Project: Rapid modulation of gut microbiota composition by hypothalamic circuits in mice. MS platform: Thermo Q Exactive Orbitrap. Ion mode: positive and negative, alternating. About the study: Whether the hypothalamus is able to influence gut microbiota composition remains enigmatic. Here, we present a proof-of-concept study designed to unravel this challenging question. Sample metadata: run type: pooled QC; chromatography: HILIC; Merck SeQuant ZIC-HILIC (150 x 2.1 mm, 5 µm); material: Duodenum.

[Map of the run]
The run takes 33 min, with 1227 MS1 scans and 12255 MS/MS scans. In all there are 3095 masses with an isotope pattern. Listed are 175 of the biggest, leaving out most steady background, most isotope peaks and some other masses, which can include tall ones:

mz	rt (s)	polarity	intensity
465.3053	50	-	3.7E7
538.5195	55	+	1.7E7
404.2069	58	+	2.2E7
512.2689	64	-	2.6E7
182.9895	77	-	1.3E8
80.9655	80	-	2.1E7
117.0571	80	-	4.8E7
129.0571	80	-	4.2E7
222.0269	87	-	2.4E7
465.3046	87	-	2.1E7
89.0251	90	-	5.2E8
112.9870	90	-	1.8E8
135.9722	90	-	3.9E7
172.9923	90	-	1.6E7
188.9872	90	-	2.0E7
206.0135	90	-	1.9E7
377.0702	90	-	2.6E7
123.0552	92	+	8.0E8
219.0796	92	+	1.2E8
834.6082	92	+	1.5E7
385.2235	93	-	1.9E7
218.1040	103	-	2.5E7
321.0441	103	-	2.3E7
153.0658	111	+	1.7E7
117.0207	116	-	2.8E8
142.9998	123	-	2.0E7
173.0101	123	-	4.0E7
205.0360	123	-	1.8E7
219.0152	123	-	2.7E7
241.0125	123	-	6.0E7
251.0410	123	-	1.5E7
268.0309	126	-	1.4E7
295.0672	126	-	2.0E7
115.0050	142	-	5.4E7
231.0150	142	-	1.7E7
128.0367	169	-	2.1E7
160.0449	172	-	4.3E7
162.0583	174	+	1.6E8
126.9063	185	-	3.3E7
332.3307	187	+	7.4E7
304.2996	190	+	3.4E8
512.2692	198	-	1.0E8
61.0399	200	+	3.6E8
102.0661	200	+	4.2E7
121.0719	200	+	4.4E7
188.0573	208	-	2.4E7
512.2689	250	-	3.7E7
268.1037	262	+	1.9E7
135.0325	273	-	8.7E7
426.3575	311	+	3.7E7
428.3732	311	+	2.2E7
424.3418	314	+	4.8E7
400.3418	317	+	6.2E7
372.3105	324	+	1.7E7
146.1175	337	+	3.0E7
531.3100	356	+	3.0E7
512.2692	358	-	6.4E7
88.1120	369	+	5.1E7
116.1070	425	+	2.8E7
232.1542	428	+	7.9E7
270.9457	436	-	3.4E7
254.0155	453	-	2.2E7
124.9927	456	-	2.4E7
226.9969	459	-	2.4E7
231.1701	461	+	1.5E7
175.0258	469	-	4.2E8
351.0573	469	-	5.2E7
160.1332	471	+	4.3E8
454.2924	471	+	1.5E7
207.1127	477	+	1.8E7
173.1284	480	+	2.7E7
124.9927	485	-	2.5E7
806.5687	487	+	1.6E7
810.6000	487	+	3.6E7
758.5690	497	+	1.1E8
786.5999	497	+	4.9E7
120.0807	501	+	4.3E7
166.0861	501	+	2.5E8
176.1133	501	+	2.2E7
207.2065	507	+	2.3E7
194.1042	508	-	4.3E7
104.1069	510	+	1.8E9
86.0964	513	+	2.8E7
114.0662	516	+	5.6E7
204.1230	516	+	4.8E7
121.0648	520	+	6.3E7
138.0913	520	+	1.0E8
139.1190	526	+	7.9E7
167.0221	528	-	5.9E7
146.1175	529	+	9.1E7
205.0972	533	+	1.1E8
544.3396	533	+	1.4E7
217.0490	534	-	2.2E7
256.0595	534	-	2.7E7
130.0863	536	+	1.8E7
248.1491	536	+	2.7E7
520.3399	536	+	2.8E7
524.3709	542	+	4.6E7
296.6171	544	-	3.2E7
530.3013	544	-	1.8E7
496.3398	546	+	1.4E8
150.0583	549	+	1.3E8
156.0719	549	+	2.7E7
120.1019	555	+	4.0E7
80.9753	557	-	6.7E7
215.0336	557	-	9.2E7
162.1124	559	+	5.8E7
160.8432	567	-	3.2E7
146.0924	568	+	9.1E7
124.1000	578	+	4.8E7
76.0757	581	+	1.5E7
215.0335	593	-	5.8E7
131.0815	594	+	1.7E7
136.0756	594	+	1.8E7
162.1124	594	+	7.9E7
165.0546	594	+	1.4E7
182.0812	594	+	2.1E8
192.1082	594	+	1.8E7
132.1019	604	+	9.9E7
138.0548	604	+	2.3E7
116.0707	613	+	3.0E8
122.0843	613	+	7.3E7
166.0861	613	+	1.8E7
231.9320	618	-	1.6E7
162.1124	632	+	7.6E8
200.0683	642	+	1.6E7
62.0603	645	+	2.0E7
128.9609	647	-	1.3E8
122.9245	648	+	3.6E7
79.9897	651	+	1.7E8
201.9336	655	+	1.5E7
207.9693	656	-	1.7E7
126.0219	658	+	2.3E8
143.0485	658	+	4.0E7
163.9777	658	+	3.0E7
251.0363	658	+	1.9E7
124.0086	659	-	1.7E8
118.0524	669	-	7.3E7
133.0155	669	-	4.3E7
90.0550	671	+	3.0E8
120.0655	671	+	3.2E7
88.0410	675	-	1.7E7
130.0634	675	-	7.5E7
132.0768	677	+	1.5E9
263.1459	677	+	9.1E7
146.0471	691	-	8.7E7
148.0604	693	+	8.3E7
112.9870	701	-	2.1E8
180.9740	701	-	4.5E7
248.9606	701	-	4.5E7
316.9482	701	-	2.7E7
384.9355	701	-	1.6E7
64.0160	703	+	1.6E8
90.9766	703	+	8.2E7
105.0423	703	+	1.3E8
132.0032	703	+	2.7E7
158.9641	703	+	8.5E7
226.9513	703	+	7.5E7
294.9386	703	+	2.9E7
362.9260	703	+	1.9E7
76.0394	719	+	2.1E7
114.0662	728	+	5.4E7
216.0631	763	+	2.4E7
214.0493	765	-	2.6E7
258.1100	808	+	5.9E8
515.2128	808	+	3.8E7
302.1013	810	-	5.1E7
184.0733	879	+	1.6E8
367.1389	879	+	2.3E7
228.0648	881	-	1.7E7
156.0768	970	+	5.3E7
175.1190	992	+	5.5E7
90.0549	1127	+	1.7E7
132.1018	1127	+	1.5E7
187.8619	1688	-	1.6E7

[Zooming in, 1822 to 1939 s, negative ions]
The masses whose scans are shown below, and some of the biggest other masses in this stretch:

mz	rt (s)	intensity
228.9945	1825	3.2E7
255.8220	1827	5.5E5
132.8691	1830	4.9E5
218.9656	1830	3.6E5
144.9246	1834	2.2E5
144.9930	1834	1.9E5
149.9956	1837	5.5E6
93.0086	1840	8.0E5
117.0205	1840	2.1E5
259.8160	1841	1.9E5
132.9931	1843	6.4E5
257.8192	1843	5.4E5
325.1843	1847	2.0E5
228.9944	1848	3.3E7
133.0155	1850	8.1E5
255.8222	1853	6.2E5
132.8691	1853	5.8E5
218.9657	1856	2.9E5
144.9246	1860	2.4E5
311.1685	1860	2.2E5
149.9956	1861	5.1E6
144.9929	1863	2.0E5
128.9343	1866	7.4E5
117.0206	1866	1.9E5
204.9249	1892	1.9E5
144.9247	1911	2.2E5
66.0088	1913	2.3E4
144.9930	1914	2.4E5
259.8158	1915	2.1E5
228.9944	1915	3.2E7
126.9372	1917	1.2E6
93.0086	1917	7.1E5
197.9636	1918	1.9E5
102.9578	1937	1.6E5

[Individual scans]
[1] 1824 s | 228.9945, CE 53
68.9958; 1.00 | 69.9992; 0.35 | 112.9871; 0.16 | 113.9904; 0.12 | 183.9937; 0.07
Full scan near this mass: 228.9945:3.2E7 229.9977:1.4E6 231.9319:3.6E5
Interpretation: The ion is C4H3F6O4-. Estimated probability 0.97. Class: Organooxygen compounds. A better scan would help confirm this.
Assigned peaks: 68.9958 CF3-

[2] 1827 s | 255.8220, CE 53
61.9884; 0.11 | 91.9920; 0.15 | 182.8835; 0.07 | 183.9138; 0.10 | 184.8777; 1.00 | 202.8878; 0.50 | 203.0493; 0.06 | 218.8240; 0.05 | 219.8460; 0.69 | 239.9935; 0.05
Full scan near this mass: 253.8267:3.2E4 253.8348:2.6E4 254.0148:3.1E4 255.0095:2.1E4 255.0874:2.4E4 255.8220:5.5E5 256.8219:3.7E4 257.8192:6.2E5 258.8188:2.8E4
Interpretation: Reads as inorganic or metal-containing ion. Estimated probability 0.80.

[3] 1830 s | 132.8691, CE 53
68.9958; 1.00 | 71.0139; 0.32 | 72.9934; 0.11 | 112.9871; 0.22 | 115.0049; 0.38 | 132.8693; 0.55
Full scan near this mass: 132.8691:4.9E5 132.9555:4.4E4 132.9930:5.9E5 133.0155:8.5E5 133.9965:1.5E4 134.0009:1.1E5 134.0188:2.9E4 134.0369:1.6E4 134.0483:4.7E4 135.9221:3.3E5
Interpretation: Not annotated. The spectrum may be mixed.

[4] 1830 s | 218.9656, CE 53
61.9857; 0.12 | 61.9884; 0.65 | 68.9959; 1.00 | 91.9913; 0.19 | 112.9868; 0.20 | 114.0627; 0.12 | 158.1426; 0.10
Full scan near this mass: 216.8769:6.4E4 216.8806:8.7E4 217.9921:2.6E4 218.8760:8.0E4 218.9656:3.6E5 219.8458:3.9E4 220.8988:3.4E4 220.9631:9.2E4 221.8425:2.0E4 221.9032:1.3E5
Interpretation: Best ion formula, uncertain: C3H2ClF6O2-. A better scan would help confirm this.

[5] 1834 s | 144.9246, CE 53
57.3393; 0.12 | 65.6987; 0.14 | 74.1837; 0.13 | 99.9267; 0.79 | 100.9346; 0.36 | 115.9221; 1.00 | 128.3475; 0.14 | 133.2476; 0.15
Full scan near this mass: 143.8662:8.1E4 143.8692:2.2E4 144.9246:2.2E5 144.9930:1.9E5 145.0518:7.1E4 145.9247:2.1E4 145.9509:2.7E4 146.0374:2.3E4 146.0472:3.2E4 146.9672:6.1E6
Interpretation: Reads as inorganic or metal-containing ion. Estimated probability 0.80. The spectrum may be mixed.

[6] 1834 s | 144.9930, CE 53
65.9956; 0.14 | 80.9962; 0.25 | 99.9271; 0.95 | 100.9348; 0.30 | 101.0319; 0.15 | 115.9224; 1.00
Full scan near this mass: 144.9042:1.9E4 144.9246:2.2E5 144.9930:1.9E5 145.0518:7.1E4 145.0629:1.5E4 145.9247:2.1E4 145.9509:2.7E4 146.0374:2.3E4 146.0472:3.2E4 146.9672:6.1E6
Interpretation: Reads as inorganic or metal-containing ion. Estimated probability 0.80. The spectrum may be mixed.

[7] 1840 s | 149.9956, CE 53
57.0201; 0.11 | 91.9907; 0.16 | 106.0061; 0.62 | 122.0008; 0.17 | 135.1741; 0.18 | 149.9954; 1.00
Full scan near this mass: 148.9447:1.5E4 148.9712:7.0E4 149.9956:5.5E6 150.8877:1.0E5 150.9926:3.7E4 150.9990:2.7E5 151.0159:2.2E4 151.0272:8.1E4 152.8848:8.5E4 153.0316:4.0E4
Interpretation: Neutral losses: CO to 122.0008, CO2 to 106.0061.

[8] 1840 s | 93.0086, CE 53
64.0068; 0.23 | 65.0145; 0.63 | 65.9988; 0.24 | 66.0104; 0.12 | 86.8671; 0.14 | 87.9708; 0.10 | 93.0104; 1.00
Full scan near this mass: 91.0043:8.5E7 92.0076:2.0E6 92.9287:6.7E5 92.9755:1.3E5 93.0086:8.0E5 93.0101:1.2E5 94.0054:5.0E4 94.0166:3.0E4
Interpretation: Neutral losses: HCN to 65.9988, CO to 65.0145. The spectrum may be mixed.

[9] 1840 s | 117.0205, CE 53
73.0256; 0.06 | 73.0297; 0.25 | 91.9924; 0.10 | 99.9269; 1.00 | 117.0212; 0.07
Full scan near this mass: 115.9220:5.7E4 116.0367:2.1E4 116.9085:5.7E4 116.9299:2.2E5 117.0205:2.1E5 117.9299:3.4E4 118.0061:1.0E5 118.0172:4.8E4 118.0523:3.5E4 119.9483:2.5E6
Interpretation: Reads as inorganic or metal-containing ion. A better scan would help confirm this. Estimated probability 0.78. The spectrum may be mixed.

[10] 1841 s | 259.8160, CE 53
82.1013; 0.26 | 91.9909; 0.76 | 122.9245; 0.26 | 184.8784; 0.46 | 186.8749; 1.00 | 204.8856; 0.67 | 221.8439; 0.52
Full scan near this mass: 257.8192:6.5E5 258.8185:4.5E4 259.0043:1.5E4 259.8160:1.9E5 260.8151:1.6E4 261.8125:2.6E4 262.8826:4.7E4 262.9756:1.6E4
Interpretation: Reads as inorganic or metal-containing ion. Estimated probability 0.80.

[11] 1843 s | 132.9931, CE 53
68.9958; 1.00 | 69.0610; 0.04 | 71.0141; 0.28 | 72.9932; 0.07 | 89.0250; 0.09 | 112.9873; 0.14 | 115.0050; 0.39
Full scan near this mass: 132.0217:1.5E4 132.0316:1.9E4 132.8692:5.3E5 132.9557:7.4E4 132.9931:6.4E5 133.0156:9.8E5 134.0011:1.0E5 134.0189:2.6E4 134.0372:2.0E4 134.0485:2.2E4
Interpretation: Fragments with one fitting formula: 71.0141 C3H3O2-. The spectrum may be mixed.

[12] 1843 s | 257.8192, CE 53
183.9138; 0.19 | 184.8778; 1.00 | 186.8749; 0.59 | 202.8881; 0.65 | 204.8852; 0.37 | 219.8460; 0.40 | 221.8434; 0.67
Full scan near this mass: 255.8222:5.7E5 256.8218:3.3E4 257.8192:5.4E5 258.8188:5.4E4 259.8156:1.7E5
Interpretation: Reads as inorganic or metal-containing ion. Estimated probability 0.80.

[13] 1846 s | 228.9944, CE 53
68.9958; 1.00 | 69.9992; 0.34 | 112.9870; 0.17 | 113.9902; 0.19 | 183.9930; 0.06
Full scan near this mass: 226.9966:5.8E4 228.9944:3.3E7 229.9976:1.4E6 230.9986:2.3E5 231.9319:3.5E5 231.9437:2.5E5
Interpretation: Best ion formula, uncertain: C4H3F6O4-. A better scan would help confirm this. Estimated probability 0.81.
Assigned peaks: 68.9958 CF3-

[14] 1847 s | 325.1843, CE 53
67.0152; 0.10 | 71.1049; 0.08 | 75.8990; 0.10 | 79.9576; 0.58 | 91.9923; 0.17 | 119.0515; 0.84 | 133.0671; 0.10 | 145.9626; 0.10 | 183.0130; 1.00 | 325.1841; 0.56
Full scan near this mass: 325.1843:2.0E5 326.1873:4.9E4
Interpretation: Ion C18H29O3S-, likely [M-H]- of C18H30O3S; structure open. Estimated probability 0.71. Class: Benzene and substituted derivatives. A better scan would help confirm this.
Ranked candidates for C18H30O3S [M-H]-: 2-dodecylbenzenesulfonic acid, CCCCCCCCCCCCc1ccccc1S(=O)(=O)O 26%; 4-dodecan-3-ylbenzenesulfonic acid, CCCCCCCCCC(CC)c1ccc(S(=O)(=O)O)cc1 6%; Dodecylbenzenesulfonic acid, CCCCCCCCCCCCc1ccc(S(=O)(=O)O)cc1 3%; not listed 65%
Assigned peaks: 183.0130 C8H7O3S-; 325.1841 precursor

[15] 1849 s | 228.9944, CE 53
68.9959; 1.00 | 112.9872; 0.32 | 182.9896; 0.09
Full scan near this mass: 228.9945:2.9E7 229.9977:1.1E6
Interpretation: Best ion formula, uncertain: C4H3F6O4-. Estimated probability 0.84.
Assigned peaks: 68.9959 CF3-; 182.9896 C3HF6O2-

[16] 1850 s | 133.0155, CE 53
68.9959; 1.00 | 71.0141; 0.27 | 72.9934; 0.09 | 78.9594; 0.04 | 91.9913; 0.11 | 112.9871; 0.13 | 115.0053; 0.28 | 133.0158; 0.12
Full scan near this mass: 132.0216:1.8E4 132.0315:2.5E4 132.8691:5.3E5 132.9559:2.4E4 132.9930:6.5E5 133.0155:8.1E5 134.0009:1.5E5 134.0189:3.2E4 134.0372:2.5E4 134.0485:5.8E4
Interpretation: Best ion formula, uncertain: C5HN4O-. A better scan would help confirm this. Much of the strong signal is not assigned to this ion. The spectrum may be mixed.

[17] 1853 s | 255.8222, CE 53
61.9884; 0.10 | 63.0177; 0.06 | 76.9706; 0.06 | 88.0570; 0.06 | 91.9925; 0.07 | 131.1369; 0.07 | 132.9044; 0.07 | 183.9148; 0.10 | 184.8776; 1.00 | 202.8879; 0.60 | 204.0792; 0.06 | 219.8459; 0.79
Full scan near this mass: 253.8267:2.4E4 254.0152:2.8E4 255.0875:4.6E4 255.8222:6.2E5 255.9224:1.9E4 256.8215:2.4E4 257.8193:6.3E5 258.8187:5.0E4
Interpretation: Reads as inorganic or metal-containing ion. Estimated probability 0.80.

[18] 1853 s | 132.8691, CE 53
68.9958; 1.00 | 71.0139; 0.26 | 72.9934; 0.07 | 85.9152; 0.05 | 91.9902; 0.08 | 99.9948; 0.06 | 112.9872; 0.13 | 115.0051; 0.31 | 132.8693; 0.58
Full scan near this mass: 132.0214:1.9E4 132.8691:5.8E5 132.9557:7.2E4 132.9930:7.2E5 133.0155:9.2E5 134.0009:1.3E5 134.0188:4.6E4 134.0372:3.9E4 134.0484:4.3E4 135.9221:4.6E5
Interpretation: Unassigned. The spectrum may be mixed.

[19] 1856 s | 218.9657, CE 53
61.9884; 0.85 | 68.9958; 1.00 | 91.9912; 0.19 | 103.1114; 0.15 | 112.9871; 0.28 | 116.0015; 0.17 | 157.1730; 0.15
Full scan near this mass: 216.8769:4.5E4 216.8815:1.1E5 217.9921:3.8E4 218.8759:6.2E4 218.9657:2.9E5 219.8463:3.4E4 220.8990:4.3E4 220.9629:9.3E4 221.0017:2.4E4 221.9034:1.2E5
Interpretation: Best ion formula, uncertain: C3H2ClF6O2-. A better scan would help confirm this. Much of the strong signal is not assigned to this ion.

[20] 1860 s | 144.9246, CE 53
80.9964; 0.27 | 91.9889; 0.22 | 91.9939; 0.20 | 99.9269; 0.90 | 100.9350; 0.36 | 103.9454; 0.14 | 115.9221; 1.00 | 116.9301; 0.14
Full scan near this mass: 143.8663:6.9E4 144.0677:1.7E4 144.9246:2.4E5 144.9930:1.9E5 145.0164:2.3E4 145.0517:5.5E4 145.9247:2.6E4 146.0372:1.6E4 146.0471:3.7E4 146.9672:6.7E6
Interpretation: Reads as inorganic or metal-containing ion. Estimated probability 0.80. The spectrum may be mixed.

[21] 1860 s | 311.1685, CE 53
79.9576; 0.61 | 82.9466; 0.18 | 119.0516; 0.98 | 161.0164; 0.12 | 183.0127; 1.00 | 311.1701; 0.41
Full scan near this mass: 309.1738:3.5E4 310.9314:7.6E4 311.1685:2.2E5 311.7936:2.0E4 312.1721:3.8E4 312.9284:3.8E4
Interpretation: Ion C17H27O3S-, likely [M-H]- of C17H28O3S; structure open. Estimated probability 0.98.
Ranked candidates for C17H28O3S [M-H]-: C11-LAS, CCCCCCC(CCCC)c1ccc(S(=O)(=O)O)cc1 11%; 4-undecan-3-ylbenzenesulfonic acid, CCCCCCCCC(CC)c1ccc(S(=O)(=O)O)cc1 7%; 4-undecan-6-ylbenzenesulfonic acid, CCCCCC(CCCCC)c1ccc(S(=O)(=O)O)cc1 5%; 4-undecan-4-ylbenzenesulfonic acid, CCCCCCCC(CCC)c1ccc(S(=O)(=O)O)cc1 (in silico) 5%; not listed 72%
Assigned peaks: 183.0127 C8H7O3S-; 311.1701 precursor

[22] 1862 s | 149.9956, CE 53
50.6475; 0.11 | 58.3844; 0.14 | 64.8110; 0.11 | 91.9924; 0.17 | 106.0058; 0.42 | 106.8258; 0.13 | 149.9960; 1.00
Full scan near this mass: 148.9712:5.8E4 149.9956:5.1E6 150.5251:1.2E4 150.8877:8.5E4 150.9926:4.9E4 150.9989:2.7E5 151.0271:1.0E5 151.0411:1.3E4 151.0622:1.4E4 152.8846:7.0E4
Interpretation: Best ion formula, uncertain: C3H5NO4P-.

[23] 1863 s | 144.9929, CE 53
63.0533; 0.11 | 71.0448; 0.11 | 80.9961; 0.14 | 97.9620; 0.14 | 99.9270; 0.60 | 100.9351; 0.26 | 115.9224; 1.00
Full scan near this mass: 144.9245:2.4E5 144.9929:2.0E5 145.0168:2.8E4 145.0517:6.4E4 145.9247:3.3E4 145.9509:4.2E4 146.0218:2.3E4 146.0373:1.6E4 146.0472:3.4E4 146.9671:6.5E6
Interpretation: Reads as inorganic or metal-containing ion. Estimated probability 0.80. The spectrum may be mixed.

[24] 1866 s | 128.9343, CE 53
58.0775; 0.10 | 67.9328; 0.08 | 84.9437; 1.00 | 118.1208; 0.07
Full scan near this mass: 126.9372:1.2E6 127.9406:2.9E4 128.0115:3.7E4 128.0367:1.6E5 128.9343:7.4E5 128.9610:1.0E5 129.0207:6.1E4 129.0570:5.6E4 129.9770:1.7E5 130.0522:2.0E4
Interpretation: Reads as inorganic or metal-containing ion. Estimated probability 0.65.

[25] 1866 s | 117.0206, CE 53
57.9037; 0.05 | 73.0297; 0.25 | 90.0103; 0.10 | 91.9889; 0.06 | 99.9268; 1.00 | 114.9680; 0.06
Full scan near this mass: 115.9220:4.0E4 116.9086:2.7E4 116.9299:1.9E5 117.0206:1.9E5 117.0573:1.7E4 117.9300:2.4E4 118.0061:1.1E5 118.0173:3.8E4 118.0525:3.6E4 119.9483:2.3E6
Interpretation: Fragments with one fitting formula: 73.0297 C3H5O2-. The spectrum may be mixed.

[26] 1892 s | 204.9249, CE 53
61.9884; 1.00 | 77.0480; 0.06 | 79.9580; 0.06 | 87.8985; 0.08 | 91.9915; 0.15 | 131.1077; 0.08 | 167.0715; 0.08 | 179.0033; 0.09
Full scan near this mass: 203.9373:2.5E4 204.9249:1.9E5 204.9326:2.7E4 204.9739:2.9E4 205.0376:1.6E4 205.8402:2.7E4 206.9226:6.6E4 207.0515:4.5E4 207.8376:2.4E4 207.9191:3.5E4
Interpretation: Unassigned.

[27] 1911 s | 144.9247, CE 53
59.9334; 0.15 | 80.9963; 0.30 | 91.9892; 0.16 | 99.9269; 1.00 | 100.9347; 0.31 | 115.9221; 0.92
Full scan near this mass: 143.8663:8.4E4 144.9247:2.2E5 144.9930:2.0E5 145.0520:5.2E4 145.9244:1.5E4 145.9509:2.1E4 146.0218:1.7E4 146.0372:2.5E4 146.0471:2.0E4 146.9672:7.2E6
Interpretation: Reads as inorganic or metal-containing ion. Estimated probability 0.80. The spectrum may be mixed.

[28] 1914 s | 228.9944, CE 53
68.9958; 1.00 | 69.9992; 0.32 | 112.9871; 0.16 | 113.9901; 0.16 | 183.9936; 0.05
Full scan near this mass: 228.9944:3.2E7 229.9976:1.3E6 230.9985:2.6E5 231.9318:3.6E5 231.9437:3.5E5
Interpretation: The ion is C4H3F6O4-. A better scan would help confirm this. Estimated probability 0.97.
Assigned peaks: 68.9958 CF3-

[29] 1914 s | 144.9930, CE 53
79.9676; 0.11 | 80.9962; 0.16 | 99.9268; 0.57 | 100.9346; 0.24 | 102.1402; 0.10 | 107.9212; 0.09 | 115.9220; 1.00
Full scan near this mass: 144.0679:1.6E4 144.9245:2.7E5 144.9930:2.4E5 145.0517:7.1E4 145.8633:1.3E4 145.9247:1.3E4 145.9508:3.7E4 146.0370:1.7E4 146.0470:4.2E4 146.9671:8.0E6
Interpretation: Reads as inorganic or metal-containing ion. Estimated probability 0.80. The spectrum may be mixed.

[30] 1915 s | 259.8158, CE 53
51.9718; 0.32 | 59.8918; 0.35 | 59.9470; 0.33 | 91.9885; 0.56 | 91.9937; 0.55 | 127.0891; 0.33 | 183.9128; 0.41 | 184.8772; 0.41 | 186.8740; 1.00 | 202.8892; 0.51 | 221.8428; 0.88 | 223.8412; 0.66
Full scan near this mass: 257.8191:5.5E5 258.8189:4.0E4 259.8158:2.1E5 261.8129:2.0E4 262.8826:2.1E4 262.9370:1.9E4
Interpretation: Reads as inorganic or metal-containing ion. Estimated probability 0.80.

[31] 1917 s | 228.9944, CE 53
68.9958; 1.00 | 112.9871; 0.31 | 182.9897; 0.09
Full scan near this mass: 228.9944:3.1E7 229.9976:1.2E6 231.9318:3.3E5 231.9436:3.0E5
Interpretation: Best ion formula, uncertain: C4H3F6O4-. Estimated probability 0.84.
Assigned peaks: 68.9958 CF3-; 182.9897 C3HF6O2-

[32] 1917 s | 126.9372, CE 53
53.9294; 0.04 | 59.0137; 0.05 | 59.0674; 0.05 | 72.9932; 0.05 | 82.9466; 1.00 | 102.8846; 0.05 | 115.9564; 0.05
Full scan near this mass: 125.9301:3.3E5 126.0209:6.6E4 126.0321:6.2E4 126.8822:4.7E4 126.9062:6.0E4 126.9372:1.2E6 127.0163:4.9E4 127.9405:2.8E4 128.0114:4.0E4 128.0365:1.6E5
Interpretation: Neutral losses: CO2 to 82.9466.

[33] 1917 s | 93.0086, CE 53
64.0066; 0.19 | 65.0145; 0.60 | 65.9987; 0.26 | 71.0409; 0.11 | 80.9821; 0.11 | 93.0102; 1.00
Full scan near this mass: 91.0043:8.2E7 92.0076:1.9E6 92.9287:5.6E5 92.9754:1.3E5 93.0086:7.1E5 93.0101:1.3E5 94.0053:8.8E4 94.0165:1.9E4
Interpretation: Neutral losses: HCN to 65.9987, CO to 65.0145. The spectrum may be mixed.

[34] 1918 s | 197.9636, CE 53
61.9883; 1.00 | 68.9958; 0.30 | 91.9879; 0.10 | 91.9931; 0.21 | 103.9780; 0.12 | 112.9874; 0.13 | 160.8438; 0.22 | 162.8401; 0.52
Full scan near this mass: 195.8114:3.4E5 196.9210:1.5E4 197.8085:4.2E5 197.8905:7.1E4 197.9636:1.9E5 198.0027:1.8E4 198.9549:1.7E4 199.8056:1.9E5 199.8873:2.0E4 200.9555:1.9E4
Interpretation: Likely salt cluster ion: C2NO5F3Na-. Estimated probability 0.97. The spectrum may be mixed.

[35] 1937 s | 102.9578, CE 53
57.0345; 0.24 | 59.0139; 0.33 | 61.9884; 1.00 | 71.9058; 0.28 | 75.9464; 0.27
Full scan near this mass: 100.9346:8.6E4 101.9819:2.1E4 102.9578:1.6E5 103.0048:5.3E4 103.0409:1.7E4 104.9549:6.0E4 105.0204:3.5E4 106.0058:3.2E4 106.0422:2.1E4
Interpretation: Neutral losses: HCN to 75.9464.

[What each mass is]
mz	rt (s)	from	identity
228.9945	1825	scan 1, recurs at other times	probably C4H3F6O4- (perhaps background, or a peak's tail)
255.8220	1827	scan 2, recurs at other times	probably an inorganic or metal-containing ion (perhaps background, or a peak's tail)
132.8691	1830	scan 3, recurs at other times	unlabelled (perhaps background, or a peak's tail)
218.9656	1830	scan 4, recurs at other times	tentatively C3H2ClF6O2- (perhaps background, or a peak's tail)
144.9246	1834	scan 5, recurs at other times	probably an inorganic or metal-containing ion (perhaps background, or a peak's tail)
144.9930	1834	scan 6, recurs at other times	probably an inorganic or metal-containing ion (perhaps background, or a peak's tail)
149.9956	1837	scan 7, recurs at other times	unlabelled (perhaps background, or a peak's tail)
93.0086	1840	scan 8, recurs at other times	unlabelled (perhaps background, or a peak's tail)
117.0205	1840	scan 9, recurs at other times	probably an inorganic or metal-containing ion (perhaps background, or a peak's tail)
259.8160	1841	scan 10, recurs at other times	probably an inorganic or metal-containing ion (perhaps background, or a peak's tail)
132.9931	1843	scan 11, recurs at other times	unlabelled (perhaps background, or a peak's tail)
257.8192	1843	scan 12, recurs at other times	probably an inorganic or metal-containing ion (perhaps background, or a peak's tail)
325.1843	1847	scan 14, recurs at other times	probably C18H30O3S [M-H]- (perhaps background, or a peak's tail)
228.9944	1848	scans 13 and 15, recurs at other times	tentatively C4H3F6O4- (perhaps background, or a peak's tail)
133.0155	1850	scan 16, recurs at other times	tentatively C5HN4O- (the spectrum may be mixed) (perhaps background, or a peak's tail)
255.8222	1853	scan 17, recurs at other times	probably an inorganic or metal-containing ion (perhaps background, or a peak's tail)
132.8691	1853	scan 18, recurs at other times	unlabelled (perhaps background, or a peak's tail)
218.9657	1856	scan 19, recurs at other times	tentatively C3H2ClF6O2- (the spectrum may be mixed) (perhaps background, or a peak's tail)
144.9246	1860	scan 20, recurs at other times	probably an inorganic or metal-containing ion (perhaps background, or a peak's tail)
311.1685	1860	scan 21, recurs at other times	probably C17H28O3S [M-H]- (perhaps background, or a peak's tail)
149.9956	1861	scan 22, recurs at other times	tentatively C3H5NO4P- (perhaps background, or a peak's tail)
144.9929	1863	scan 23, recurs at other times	probably an inorganic or metal-containing ion (perhaps background, or a peak's tail)
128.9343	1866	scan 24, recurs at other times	probably an inorganic or metal-containing ion (perhaps background, or a peak's tail)
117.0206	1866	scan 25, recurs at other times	unlabelled (perhaps background, or a peak's tail)
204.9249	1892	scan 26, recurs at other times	unlabelled (perhaps background, or a peak's tail)
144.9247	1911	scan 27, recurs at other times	probably an inorganic or metal-containing ion (perhaps background, or a peak's tail)
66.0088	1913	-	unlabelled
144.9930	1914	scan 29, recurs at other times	probably an inorganic or metal-containing ion (perhaps background, or a peak's tail)
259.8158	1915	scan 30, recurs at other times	probably an inorganic or metal-containing ion (perhaps background, or a peak's tail)
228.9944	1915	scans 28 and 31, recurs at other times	probably C4H3F6O4- (perhaps background, or a peak's tail)
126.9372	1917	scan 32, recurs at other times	unlabelled (perhaps background, or a peak's tail)
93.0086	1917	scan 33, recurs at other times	unlabelled (perhaps background, or a peak's tail)
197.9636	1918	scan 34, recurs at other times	probably a salt cluster ion (perhaps background, or a peak's tail)
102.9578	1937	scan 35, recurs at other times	unlabelled (perhaps background, or a peak's tail)